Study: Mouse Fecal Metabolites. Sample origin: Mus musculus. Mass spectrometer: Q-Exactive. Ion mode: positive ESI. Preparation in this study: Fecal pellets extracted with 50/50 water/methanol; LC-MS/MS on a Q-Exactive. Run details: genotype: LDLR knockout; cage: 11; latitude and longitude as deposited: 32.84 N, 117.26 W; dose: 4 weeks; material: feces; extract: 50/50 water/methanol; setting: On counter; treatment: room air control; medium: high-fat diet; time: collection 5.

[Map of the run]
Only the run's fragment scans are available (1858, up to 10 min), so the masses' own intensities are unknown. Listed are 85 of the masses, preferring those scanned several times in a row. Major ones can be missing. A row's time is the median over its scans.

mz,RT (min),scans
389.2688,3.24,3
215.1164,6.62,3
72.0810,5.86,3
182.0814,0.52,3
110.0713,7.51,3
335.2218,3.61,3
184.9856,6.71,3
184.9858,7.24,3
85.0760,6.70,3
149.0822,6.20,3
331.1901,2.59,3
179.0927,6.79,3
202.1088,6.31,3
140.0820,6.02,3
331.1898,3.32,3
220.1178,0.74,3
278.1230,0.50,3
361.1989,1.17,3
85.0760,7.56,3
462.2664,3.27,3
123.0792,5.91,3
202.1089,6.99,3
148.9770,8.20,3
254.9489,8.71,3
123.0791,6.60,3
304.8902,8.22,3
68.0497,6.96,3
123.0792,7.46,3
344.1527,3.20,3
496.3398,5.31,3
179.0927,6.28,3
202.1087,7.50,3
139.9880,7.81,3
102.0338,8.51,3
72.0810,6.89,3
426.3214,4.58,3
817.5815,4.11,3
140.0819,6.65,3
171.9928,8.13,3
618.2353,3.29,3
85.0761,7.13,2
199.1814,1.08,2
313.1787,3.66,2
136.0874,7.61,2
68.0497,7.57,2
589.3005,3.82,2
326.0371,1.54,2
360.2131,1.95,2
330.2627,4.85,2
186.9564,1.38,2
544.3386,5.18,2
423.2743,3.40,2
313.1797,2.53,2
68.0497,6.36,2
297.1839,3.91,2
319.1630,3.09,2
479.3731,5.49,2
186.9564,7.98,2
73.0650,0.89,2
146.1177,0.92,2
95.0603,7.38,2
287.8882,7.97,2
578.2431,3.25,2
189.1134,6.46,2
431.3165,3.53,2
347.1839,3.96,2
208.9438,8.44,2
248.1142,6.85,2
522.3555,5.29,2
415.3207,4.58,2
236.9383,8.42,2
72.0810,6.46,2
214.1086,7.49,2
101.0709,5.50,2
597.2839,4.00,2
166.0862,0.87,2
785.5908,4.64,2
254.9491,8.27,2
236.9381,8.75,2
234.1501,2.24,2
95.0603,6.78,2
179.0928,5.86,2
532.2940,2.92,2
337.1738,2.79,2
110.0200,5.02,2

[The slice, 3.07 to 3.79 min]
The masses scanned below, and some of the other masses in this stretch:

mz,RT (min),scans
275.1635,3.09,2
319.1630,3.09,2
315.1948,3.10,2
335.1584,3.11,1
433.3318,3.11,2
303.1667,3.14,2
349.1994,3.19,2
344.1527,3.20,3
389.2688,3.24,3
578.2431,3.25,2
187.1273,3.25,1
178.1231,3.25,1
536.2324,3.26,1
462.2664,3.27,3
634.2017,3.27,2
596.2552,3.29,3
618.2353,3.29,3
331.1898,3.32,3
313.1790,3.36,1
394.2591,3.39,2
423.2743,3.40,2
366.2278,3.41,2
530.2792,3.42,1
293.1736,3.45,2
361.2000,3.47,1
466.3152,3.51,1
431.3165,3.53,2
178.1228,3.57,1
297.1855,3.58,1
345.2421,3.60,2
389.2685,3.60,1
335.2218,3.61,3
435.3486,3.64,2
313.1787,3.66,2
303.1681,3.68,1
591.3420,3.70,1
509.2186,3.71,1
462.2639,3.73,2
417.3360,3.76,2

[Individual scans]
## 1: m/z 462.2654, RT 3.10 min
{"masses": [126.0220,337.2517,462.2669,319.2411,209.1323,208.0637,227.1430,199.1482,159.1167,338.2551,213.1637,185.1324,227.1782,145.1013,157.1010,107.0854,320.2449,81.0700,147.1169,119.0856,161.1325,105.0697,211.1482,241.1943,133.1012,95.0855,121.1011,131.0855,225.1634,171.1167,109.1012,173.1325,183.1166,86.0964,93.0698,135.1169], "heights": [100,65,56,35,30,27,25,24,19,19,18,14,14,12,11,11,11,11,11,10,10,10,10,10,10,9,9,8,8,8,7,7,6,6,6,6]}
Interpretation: Fragment formulas: 337.2517 C24H33O+, 319.2411 C24H31+, 209.1323 C16H17+, 126.0220 C2H8NO3S+. Tentative composition C26H40NO4S+. Confidence 0.64.

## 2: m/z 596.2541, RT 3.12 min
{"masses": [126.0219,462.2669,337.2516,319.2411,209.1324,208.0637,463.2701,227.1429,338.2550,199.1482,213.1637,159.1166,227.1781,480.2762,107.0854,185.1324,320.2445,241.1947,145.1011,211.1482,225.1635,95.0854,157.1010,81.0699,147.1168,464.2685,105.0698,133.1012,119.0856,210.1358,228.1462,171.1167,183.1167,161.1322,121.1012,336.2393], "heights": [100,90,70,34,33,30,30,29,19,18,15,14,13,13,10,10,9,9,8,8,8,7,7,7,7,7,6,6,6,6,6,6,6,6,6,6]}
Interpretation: Assigned product ions: 337.2516 C24H33O+, 319.2411 C24H31+, 227.1429 C16H19O+, 209.1324 C16H17+, 208.0637 C7H14NO4S+, 126.0219 C2H8NO3S+. Tentatively 3-Sulfocholyltaurine, CC(CCC(=O)NCCS(=O)(=O)O)C1CCC2C3C(O)CC4CC(OS(=O)(=O)O)CCC4(C)C3CC(O)C12C or a related isomer (C26H45NO10S2, [M+H]+). Confidence 0.52.
Structure candidates for C26H45NO10S2 [M+H]+, most likely first: 3-Sulfocholyltaurine, CC(CCC(=O)NCCS(=O)(=O)O)C1CCC2C3C(O)CC4CC(OS(=O)(=O)O)CCC4(C)C3CC(O)C12C, p=0.40; CC(CCC(=O)NCCS(=O)(=O)O)C1CCC2C3C(OS(=O)(=O)O)CC4CC(O)CCC4(C)C3CC(O)C12C, p=0.13; CC(CCC(=O)NCCS(=O)(=O)O)C1CCC2C3C(OS(=O)(=O)O)C(O)C4CC(O)CCC4(C)C3CCC12C, p=0.06; other, p=0.41

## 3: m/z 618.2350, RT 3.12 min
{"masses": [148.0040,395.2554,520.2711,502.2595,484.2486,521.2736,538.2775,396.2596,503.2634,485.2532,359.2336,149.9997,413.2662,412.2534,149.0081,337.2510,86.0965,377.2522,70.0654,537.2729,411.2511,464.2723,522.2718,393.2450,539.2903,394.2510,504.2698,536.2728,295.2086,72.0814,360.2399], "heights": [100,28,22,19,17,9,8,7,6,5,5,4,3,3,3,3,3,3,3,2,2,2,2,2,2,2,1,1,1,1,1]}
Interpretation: Assigned ions: 538.2775 C26H45NNaO7S+, 520.2711 C26H43NNaO6S+. Tentatively 3-Sulfocholyltaurine, CC(CCC(=O)NCCS(=O)(=O)O)C1CCC2C3C(O)CC4CC(OS(=O)(=O)O)CCC4(C)C3CC(O)C12C or a related isomer (C26H45NO10S2, [M+Na]+). Confidence 0.52.
Structure candidates for C26H45NO10S2 [M+Na]+, most likely first: 3-Sulfocholyltaurine, CC(CCC(=O)NCCS(=O)(=O)O)C1CCC2C3C(O)CC4CC(OS(=O)(=O)O)CCC4(C)C3CC(O)C12C, p=0.14; CC(CCC(=O)NCCS(=O)(=O)O)C1CCC2C3C(OS(=O)(=O)O)CC4CC(O)CCC4(C)C3CC(O)C12C, p=0.09; CC(CCC(=O)NCCS(=O)(=O)O)C1CCC2C3C(OS(=O)(=O)O)C(O)C4CC(O)CCC4(C)C3CCC12C, p=0.07; other, p=0.70

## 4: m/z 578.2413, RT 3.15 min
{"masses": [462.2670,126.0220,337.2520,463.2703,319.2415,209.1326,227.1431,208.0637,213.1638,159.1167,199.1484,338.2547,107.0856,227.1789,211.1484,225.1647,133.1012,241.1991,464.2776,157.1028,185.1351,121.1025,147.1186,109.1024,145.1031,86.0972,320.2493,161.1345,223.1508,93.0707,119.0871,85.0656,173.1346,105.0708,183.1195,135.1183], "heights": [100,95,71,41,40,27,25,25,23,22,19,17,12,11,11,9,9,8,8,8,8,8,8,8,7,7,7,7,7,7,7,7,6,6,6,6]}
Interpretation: Assigned ions: 337.2520 C24H33O+, 319.2415 C24H31+, 126.0220 C2H8NO3S+. Tentatively 3-Sulfocholyltaurine, CC(CCC(=O)NCCS(=O)(=O)O)C1CCC2C3C(O)CC4CC(OS(=O)(=O)O)CCC4(C)C3CC(O)C12C or a related isomer (C26H45NO10S2, [M+H-H2O]+). Confidence 0.52.
Structure candidates, most likely first: 3-Sulfocholyltaurine, CC(CCC(=O)NCCS(=O)(=O)O)C1CCC2C3C(O)CC4CC(OS(=O)(=O)O)CCC4(C)C3CC(O)C12C as [M+H-H2O]+, p=0.20; CC(CCC(=O)NCCS(=O)(=O)O)C1CCC2C3C(OS(=O)(=O)O)CC4CC(O)CCC4(C)C3CC(O)C12C as [M+H-H2O]+, p=0.07; CC(CCC(=O)NCCS(=O)(=O)O)C1CCC2C3C(O)C=C4CC(OS(=O)(=O)O)CCC4(C)C3CCC12C as [M+H]+, p=0.06; other, p=0.67

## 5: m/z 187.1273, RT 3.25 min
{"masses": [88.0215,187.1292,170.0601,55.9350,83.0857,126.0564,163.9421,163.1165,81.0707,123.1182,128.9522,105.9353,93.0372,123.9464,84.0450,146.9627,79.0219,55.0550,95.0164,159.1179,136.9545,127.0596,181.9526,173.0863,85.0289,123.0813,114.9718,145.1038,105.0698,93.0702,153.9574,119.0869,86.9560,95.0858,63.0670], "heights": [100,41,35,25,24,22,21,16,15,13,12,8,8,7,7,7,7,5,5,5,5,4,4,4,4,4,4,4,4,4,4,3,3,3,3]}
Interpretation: Tentative composition C9H19N2S+. This spectrum alone may not be enough to confirm it. Confidence 0.71.
Structure candidates for C9H18N2S [M+H]+, most likely first: 3-cyclohexyl-1,1-dimethylthiourea, CN(C)C(=S)NC1CCCCC1, p=0.36; other, p=0.64

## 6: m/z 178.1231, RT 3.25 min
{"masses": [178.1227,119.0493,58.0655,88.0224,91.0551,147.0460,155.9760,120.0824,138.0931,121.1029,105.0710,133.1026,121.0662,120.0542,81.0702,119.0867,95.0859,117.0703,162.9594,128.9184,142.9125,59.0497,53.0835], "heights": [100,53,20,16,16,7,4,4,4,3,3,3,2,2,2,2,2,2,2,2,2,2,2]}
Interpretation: Assigned ions: 119.0493 C8H7O+, 91.0551 C7H7+, 58.0655 C3H8N+. The ion is C11H16NO+. Confidence 1.00.
Structure candidates for C11H16NO [M]+, most likely first: (3-formylphenyl)methyl-trimethylazanium, C[N+](C)(C)Cc1cccc(C=O)c1, p=0.27; (2-formylphenyl)methyl-trimethylazanium, C[N+](C)(C)Cc1ccccc1C=O, p=0.27; trimethyl(phenacyl)azanium, C[N+](C)(C)CC(=O)c1ccccc1, p=0.16; (4-formylphenyl)methyl-trimethylazanium, C[N+](C)(C)Cc1ccc(C=O)cc1, p=0.04; other, p=0.26

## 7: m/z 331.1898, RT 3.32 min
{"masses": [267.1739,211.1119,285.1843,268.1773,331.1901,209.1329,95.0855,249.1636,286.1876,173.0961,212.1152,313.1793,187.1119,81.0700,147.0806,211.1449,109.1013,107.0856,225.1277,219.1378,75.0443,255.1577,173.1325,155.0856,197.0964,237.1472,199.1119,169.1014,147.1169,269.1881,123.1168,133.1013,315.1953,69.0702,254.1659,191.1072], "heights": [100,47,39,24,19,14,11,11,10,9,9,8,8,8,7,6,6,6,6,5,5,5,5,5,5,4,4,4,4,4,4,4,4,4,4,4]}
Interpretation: Assigned product ions: 285.1843 C19H25O2+, 267.1739 C19H23O+, 249.1636 C19H21+, 211.1119 C15H15O+, 209.1329 C16H17+, 95.0855 C7H11+. The ion is C20H27O4+. Confidence 1.00. Likely class: Prenol lipids.

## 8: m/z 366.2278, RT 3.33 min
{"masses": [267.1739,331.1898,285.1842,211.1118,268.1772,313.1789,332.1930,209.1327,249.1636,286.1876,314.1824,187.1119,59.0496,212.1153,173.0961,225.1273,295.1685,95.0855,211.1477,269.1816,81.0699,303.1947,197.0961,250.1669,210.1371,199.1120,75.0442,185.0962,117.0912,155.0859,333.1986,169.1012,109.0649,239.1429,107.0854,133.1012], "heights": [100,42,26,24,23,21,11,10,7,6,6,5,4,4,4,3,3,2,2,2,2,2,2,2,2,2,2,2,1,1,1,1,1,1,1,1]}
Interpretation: Fragment formulas: 331.1898 C20H27O4+, 267.1739 C19H23O+. Likely formula C20H28O5 ([M+NH4]+, ion C20H32NO5+). Confidence 0.95. Likely class: Prenol lipids.

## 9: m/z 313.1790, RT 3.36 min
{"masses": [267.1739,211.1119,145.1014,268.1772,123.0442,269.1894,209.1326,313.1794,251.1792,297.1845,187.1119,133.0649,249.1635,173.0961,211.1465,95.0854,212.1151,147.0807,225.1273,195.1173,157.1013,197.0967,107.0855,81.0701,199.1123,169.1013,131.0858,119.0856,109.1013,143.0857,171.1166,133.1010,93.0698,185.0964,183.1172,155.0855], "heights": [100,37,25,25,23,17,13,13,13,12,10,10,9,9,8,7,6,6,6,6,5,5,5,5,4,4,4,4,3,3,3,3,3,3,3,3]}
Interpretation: Elutes with scan 8, and the two masses fit one molecule, C20H28O5, as [M+NH4]+ there and [M+H-2H2O]+ here. That would make the ion C20H25O3+.

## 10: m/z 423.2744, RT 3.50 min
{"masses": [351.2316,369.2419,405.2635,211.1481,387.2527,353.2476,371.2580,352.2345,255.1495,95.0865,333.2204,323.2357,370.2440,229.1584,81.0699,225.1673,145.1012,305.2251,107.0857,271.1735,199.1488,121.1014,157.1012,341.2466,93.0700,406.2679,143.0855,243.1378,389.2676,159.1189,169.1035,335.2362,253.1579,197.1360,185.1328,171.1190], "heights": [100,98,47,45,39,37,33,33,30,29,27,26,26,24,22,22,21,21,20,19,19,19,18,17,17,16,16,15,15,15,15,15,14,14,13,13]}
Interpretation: Assigned ions: 405.2635 C24H37O5+, 387.2527 C24H35O4+, 369.2419 C24H33O3+, 351.2316 C24H31O2+, 211.1481 C16H19+, 95.0865 C7H11+. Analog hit: 3-alpha-7-beta-12-keto | CC(CCC(=O)O)C1CCC2C3C(O)CC4CC(O)CCC4(C)C3CC(=O)C12C | [M+H]+ | delta +15.9949 | +O. Ion C24H39O6+, neutral C24H38O6. The formula is firmer than the structure.

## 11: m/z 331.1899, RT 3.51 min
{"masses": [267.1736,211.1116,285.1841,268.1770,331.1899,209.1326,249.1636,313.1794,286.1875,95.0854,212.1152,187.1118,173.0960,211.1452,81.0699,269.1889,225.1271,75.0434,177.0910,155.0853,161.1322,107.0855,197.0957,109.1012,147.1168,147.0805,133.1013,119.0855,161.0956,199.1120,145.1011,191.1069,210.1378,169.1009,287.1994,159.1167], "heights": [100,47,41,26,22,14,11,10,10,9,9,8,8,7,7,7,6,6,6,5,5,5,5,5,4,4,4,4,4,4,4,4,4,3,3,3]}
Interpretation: Fragments: 285.1841 C19H25O2+, 267.1736 C19H23O+, 211.1116 C15H15O+. The ion is C20H27O4+. Confidence 1.00.

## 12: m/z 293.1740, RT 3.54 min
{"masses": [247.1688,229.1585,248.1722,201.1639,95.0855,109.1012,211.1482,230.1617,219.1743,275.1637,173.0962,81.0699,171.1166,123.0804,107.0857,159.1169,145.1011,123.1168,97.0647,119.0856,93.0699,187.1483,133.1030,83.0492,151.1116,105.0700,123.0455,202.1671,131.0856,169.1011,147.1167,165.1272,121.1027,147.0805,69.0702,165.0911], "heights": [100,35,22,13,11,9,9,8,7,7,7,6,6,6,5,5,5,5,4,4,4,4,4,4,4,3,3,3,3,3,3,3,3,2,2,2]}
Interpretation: Fragment formulas: 247.1688 C16H23O2+, 229.1585 C16H21O+. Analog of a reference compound (CC(C(=O)O)=C1CCC2(C)CCC(O)C(C)C2C1=O); mass difference +26.0157, +C2H2. Likely C17H24O4, observed as [M+H]+. Likely change: C2H2 more (two carbons and a double bond). The link is tentative.

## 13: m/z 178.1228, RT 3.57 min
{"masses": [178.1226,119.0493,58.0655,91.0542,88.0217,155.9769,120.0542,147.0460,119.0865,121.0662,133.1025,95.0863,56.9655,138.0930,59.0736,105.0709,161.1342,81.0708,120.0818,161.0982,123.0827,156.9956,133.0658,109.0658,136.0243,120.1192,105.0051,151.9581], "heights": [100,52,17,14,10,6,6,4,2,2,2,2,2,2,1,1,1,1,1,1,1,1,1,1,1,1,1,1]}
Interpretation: Peaks explained: 133.1025 C10H13+, 121.0662 C8H9O+, 119.0865 C9H11+, 119.0493 C8H7O+, 91.0542 C7H7+, 58.0655 C3H8N+. The ion is C11H16NO+. Confidence 1.00.
Structure candidates for C11H16NO [M]+, most likely first: (3-formylphenyl)methyl-trimethylazanium, C[N+](C)(C)Cc1cccc(C=O)c1, p=0.28; (2-formylphenyl)methyl-trimethylazanium, C[N+](C)(C)Cc1ccccc1C=O, p=0.27; trimethyl(phenacyl)azanium, C[N+](C)(C)CC(=O)c1ccccc1, p=0.16; (4-formylphenyl)methyl-trimethylazanium, C[N+](C)(C)Cc1ccc(C=O)cc1, p=0.04; other, p=0.25

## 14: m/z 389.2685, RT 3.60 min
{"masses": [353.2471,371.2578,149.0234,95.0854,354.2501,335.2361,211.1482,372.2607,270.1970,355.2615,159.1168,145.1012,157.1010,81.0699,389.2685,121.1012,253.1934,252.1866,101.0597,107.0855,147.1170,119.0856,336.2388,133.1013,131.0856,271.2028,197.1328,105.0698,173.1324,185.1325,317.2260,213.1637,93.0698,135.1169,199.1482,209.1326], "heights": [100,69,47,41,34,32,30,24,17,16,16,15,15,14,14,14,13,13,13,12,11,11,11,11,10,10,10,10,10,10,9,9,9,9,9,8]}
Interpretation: Assigned product ions: 371.2578 C24H35O3+, 353.2471 C24H33O2+, 149.0234 C8H5O3+. The ion is C24H37O4+. Confidence 1.00.

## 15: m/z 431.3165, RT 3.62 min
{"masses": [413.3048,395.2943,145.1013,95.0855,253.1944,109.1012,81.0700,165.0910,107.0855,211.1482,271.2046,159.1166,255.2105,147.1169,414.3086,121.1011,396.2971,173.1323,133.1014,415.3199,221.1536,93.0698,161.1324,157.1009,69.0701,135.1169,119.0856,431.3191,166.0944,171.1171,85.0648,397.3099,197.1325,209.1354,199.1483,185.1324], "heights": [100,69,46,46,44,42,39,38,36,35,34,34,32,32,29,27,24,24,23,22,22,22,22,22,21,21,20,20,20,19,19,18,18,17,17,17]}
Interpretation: Assigned ions: 413.3048 C27H41O3+, 395.2943 C27H39O2+. The ion is C27H43O4+. Confidence 1.00. Likely class: Steroids and steroid derivatives.

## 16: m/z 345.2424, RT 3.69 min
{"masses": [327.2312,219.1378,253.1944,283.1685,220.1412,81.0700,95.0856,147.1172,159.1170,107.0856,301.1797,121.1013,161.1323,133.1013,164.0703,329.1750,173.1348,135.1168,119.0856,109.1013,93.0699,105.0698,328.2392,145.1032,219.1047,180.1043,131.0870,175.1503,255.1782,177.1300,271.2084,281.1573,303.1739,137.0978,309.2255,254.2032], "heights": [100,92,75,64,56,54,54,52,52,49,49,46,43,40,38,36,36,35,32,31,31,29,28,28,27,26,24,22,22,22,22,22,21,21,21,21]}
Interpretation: Peaks explained: 327.2312 C22H31O2+, 253.1944 C19H25+, 219.1378 C14H19O2+. The ion is C22H33O3+. Confidence 0.99.
Structure candidates, most likely first: CC1C(=O)OC2CC3C4CCC5CC6OC6CC5(C)C4CCC3(C)C21 as [M+H]+, p=0.07; CC(C(=O)O)C1CCC2C3CCC4CC(O)CCC4(C)C3C(=O)CC12C as [M+H-H2O]+, p=0.05; C=C1CCC(O)CC1=CC=C1CCCC2(C)C1CCC2C(C)C(=O)O as [M+H]+ (in silico), p=0.05; Vespertilin, CC1C(=O)OC2CC3C4CC=C5CC(O)CCC5(C)C4CCC3(C)C21 as [M+H]+, p=0.04; other, p=0.79

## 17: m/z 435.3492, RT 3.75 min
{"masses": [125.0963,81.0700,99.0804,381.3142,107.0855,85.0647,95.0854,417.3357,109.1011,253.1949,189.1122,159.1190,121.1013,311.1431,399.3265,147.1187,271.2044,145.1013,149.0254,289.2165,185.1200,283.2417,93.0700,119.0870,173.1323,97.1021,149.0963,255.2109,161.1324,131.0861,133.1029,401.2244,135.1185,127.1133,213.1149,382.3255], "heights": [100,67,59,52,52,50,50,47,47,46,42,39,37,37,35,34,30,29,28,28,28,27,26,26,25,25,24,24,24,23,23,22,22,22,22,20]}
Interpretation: Fragments: 381.3142 C27H41O+, 125.0963 C8H13O+, 99.0804 C6H11O+, 81.0700 C6H9+. The ion is C27H47O4+. Confidence 1.00.

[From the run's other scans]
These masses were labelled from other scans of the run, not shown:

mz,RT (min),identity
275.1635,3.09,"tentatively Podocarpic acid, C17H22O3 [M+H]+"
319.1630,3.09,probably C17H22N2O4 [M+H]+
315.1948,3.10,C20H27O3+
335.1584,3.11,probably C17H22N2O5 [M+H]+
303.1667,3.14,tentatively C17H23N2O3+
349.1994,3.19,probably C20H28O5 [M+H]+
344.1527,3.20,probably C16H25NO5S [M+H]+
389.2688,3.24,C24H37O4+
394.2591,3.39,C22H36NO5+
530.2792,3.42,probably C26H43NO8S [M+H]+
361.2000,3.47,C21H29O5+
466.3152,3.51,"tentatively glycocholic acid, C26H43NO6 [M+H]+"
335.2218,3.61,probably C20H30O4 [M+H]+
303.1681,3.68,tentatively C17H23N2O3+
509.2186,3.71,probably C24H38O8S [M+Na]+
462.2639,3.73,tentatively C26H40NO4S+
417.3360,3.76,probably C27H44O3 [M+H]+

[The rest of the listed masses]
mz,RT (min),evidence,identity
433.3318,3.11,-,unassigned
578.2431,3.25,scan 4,"tentatively 3-Sulfocholyltaurine or an isomer, C26H45NO10S2 [M+H-H2O]+"
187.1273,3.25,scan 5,tentatively C9H19N2S+
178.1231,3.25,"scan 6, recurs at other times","C11H16NO+ (perhaps background, or a peak's tail)"
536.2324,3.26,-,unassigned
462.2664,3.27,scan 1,tentatively C26H40NO4S+
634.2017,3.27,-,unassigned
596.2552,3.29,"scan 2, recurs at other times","tentatively 3-Sulfocholyltaurine or an isomer, C26H45NO10S2 [M+H]+ (perhaps background, or a peak's tail)"
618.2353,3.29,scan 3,"tentatively 3-Sulfocholyltaurine or an isomer, C26H45NO10S2 [M+Na]+"
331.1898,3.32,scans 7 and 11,C20H27O4+
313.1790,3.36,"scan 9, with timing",probably [M+H-2H2O]+ of the molecule that gives 366.2278 (C20H28O5)
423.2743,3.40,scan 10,probably C24H38O6 [M+H]+
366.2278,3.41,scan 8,probably C20H28O5 [M+NH4]+
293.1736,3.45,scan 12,probably C17H24O4 [M+H]+
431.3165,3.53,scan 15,C27H43O4+
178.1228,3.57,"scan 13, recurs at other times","C11H16NO+ (perhaps background, or a peak's tail)"
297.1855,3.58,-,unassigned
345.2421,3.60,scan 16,C22H33O3+
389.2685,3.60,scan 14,C24H37O4+
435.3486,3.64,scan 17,C27H47O4+
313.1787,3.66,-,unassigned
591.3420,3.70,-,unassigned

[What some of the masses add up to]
- At 3.41 min, 2 masses probably come from one molecule, C20H28O5: 366.2278 [M+NH4]+ and 313.1790 [M+H-2H2O]+.